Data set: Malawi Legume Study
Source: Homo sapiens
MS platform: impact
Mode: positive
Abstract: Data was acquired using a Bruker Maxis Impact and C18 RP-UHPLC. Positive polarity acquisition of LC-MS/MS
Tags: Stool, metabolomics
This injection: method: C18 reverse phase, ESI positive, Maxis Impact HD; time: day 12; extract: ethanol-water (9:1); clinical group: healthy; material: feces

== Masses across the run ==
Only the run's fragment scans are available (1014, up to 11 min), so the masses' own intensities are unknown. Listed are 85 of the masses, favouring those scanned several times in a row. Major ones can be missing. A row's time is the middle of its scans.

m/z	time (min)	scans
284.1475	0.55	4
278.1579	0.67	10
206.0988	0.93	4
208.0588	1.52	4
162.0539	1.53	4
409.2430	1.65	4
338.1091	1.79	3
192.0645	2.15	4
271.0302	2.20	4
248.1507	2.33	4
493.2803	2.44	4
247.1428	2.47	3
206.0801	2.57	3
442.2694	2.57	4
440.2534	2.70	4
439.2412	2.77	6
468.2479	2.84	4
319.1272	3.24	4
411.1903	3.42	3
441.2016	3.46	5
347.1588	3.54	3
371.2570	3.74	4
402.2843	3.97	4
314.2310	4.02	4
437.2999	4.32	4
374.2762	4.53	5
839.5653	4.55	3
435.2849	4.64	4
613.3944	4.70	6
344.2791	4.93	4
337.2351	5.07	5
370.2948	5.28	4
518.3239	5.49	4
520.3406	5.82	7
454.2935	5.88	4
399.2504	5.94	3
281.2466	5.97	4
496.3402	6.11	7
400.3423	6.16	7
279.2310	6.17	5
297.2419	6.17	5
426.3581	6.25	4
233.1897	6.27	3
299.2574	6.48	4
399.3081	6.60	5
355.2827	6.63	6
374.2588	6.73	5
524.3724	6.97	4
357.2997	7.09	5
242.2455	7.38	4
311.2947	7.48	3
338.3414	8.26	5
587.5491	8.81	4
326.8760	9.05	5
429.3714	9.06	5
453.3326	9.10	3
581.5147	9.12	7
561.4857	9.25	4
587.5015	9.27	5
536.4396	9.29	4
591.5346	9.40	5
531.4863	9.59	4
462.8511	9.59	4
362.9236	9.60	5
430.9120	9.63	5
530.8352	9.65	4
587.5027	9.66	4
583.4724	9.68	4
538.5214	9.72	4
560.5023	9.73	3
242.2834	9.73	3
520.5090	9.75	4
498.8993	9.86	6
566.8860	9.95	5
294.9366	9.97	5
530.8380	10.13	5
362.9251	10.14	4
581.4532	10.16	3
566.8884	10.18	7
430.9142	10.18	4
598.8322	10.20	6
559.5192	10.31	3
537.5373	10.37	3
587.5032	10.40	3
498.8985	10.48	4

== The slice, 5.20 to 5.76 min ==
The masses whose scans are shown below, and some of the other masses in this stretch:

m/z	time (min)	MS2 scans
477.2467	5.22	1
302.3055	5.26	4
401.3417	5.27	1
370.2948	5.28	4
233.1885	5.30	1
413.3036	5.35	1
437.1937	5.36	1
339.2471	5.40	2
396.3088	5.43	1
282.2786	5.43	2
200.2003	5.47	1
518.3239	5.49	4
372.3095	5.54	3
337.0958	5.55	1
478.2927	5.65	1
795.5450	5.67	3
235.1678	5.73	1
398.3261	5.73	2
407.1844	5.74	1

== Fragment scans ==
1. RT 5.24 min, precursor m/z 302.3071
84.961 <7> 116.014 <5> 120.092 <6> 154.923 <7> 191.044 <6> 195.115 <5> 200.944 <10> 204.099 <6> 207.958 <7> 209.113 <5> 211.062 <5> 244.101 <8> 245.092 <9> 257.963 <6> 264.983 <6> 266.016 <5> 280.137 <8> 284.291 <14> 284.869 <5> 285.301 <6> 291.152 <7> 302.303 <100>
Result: Ion formula probably C18H40NO2+. A better scan would help confirm this.

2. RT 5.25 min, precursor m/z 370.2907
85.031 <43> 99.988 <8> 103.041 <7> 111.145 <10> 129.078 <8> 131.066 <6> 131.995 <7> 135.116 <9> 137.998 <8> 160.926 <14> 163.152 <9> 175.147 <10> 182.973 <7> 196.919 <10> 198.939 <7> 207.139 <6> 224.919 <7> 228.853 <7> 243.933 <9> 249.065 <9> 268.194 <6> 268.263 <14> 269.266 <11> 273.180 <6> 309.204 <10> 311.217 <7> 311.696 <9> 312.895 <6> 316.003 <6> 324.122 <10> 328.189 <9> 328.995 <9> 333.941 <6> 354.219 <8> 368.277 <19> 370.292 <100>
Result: The ion is C21H40NO4+. A better scan would help confirm this.

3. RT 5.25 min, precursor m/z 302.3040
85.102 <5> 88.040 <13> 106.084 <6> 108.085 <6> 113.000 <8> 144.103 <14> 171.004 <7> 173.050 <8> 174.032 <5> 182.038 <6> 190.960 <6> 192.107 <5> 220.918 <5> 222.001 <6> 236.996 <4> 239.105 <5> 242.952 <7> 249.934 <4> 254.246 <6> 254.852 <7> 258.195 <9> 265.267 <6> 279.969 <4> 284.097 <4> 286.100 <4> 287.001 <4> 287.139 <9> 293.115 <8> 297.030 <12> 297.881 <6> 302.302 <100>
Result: Ion formula probably C18H40NO2+.

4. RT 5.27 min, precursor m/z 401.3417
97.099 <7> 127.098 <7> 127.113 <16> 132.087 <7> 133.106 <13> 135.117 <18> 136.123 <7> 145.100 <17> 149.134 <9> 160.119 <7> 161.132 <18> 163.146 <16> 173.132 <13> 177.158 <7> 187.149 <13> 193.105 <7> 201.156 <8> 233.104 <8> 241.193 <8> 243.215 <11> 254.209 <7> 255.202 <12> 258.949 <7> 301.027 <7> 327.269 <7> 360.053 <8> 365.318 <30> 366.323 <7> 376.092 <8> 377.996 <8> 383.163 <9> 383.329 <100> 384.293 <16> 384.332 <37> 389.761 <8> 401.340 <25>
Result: The ion is C27H45O2+.
Candidates, with the chance of each: alfacalcidol, C=C1C(=CC=C2CCCC3(C)C2CCC3C(C)CCCC(C)C)CC(O)CC1O as [M+H]+ (0.46) | 7alpha,25-dihydroxycholesterol, CC(CCCC(C)(C)O)C1CCC2C3C(O)C=C4CC(O)CCC4(C)C3CCC12C as [M+H-H2O]+ (0.06) | 25-Hydroxytachysterol 3, CC1=C(C=CC2=CCCC3(C)C2CCC3C(C)CCCC(C)(C)O)CC(O)CC1 as [M+H]+ (0.05) | none of these (0.43)
Peak formulas, by exact mass: 127.113 C8H15O+ | 135.117 C10H15+ | 145.100 C11H13+ | 149.134 C11H17+ | 161.132 C12H17+ | 173.132 C13H17+ | 187.149 C14H19+ | 241.193 C18H25+ (loss of C9H20O2) | 327.269 C23H35O+ (loss of C4H10O) | 365.318 C27H41+ (loss of 2 H2O) | 383.329 C27H43O+ (loss of H2O) | 401.340 C27H45O2+ precursor

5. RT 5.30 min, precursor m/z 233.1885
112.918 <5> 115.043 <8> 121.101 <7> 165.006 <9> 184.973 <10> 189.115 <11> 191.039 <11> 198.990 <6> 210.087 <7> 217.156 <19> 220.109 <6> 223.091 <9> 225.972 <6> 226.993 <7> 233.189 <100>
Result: Ion formula probably C16H25O+. A better scan would help confirm this.

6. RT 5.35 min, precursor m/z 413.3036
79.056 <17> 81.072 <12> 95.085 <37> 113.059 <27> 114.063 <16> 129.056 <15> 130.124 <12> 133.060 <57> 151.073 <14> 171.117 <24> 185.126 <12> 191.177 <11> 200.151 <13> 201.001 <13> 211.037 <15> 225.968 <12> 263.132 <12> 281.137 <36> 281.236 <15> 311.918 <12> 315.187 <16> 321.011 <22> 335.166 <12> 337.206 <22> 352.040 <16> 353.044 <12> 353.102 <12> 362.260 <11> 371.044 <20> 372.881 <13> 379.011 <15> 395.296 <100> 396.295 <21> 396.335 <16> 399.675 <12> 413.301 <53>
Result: Ion formula probably C27H41O3+. Some main peaks are unassigned, so the spectrum may be mixed.

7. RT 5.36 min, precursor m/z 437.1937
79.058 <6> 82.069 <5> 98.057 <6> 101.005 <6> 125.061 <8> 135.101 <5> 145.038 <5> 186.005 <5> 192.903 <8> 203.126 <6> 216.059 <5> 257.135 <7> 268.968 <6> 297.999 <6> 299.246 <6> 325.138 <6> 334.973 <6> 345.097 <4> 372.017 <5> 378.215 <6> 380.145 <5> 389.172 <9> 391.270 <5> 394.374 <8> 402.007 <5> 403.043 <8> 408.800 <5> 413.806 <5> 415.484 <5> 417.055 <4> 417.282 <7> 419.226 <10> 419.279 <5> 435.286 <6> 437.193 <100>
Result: Ion formula probably C24H30NaO6+. A better scan would help confirm this.

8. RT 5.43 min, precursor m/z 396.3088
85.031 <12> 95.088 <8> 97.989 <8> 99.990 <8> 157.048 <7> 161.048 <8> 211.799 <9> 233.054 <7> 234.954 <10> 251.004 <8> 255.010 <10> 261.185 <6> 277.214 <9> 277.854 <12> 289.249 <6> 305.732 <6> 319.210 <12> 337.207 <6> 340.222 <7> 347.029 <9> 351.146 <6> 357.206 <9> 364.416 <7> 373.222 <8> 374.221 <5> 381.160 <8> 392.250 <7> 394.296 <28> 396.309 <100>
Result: Ion formula probably C23H42NO4+. A better scan would help confirm this.

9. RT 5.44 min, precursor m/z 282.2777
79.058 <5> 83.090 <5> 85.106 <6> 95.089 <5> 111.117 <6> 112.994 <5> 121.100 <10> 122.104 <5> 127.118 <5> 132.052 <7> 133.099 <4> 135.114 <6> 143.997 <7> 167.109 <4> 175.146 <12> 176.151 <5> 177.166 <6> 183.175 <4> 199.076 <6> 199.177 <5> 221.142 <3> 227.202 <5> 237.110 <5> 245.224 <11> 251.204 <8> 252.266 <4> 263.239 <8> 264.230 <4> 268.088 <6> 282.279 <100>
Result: Ion formula probably C18H36NO+. A better scan would help confirm this.

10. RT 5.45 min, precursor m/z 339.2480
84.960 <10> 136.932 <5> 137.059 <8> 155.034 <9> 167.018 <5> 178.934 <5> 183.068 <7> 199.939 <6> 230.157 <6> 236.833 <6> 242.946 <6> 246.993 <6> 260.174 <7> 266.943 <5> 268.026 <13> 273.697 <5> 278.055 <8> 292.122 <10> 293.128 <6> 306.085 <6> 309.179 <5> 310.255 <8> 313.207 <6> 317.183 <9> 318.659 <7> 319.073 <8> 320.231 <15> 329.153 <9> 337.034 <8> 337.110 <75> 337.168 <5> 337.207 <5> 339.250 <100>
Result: Ion formula probably C18H36NaO4+. A better scan would help confirm this.

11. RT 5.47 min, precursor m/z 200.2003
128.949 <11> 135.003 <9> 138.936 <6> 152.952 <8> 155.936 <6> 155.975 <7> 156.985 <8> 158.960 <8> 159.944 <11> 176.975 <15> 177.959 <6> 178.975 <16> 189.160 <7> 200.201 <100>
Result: The ion is C12H26NO+. A better scan would help confirm this.

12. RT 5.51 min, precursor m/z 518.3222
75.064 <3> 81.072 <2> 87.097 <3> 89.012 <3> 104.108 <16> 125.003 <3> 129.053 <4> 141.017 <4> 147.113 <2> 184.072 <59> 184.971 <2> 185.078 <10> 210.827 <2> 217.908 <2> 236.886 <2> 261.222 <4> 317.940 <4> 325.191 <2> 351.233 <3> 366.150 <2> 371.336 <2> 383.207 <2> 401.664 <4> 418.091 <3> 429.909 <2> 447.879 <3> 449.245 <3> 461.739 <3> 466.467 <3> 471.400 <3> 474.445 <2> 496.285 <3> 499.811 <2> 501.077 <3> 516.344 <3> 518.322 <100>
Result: Fragments are those of a lysophosphatidylcholine. Mass fits LPC 18:3, C26H48NO7P, as [M+H]+.
Peak formulas, by exact mass: 104.108 C5H14NO+ | 129.053 C6H9O3+ | 141.017 C6H5O4+ | 184.072 C5H15NO4P+ | 261.222 C18H29O+ | 518.322 C26H49NO7P+ precursor

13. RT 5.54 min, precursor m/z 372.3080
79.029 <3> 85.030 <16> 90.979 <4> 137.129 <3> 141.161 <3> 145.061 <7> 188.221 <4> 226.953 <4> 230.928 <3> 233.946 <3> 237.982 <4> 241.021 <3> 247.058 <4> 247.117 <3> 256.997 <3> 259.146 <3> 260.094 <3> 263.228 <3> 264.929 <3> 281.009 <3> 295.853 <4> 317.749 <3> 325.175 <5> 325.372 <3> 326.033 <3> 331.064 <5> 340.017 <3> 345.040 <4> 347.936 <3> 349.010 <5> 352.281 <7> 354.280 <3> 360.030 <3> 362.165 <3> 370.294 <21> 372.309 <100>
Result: The ion is C21H42NO4+. A better scan would help confirm this.

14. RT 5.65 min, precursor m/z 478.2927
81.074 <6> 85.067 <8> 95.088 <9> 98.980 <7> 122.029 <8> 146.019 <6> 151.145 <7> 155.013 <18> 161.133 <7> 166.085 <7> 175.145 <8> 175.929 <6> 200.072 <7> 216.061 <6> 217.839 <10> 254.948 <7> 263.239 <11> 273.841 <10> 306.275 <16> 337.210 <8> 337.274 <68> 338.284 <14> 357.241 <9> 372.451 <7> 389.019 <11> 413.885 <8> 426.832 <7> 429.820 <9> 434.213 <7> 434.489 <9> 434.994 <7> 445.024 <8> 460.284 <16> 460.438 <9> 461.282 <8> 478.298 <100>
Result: Fragments are those of a lysophosphatidylethanolamine. Mass fits LPE 18:2, C23H44NO7P, as [M+H]+.
Peak formulas, by exact mass: 161.133 C12H17+ | 166.085 C9H12NO2+ | 216.061 C5H15NO6P+ | 263.239 C18H31O+ | 337.274 C21H37O3+ (loss of C2H8NO4P) | 338.284 C17H41NO3P+ (loss of C6H4O4) | 357.241 C16H38O6P+ (loss of C7H7NO) | 460.284 C23H43NO6P+ (loss of H2O)

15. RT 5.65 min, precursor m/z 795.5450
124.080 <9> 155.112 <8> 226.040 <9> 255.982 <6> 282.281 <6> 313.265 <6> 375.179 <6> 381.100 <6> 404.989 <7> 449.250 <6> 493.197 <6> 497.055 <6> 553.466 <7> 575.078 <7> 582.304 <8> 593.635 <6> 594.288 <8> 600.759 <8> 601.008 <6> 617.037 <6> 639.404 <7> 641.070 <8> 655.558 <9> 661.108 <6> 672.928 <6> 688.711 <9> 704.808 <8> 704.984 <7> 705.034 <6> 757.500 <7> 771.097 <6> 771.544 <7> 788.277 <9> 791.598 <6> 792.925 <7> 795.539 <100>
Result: Ion formula probably C39H80NaO14+. This ion alone may not settle the call.

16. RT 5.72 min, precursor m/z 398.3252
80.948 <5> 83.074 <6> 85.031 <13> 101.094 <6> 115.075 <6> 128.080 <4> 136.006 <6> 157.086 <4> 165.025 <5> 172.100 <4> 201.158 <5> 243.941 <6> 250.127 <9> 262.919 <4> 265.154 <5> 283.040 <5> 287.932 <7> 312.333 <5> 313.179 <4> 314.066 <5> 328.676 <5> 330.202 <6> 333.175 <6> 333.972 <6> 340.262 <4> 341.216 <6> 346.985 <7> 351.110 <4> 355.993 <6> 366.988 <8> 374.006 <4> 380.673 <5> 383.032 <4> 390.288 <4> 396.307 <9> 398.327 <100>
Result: Ion formula probably C23H44NO4+. A better scan would help confirm this.

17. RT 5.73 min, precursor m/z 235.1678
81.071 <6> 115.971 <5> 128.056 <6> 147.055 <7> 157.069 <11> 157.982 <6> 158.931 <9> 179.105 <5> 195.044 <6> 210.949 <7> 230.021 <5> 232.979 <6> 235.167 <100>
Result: Ion formula probably C15H23O2+. A better scan would help confirm this.

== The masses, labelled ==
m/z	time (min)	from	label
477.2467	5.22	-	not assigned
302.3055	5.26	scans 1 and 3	tentatively C18H40NO2+
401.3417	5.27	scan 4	C27H45O2+
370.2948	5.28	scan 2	probably C21H40NO4+
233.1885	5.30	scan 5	tentatively C16H25O+
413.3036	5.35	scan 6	tentatively C27H41O3+ (the spectrum may be mixed)
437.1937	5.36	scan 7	tentatively C24H30NaO6+
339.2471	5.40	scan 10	tentatively C18H36NaO4+
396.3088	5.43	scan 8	tentatively C23H42NO4+
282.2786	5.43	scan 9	tentatively C18H36NO+
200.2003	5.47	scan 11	probably C12H26NO+
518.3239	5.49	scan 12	LPC 18:3, C26H48NO7P [M+H]+
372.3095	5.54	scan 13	probably C21H42NO4+
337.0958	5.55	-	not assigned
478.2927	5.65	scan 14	LPE 18:2, C23H44NO7P [M+H]+
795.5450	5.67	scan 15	tentatively C39H80NaO14+
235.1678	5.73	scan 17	tentatively C15H23O2+
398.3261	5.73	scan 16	tentatively C23H44NO4+
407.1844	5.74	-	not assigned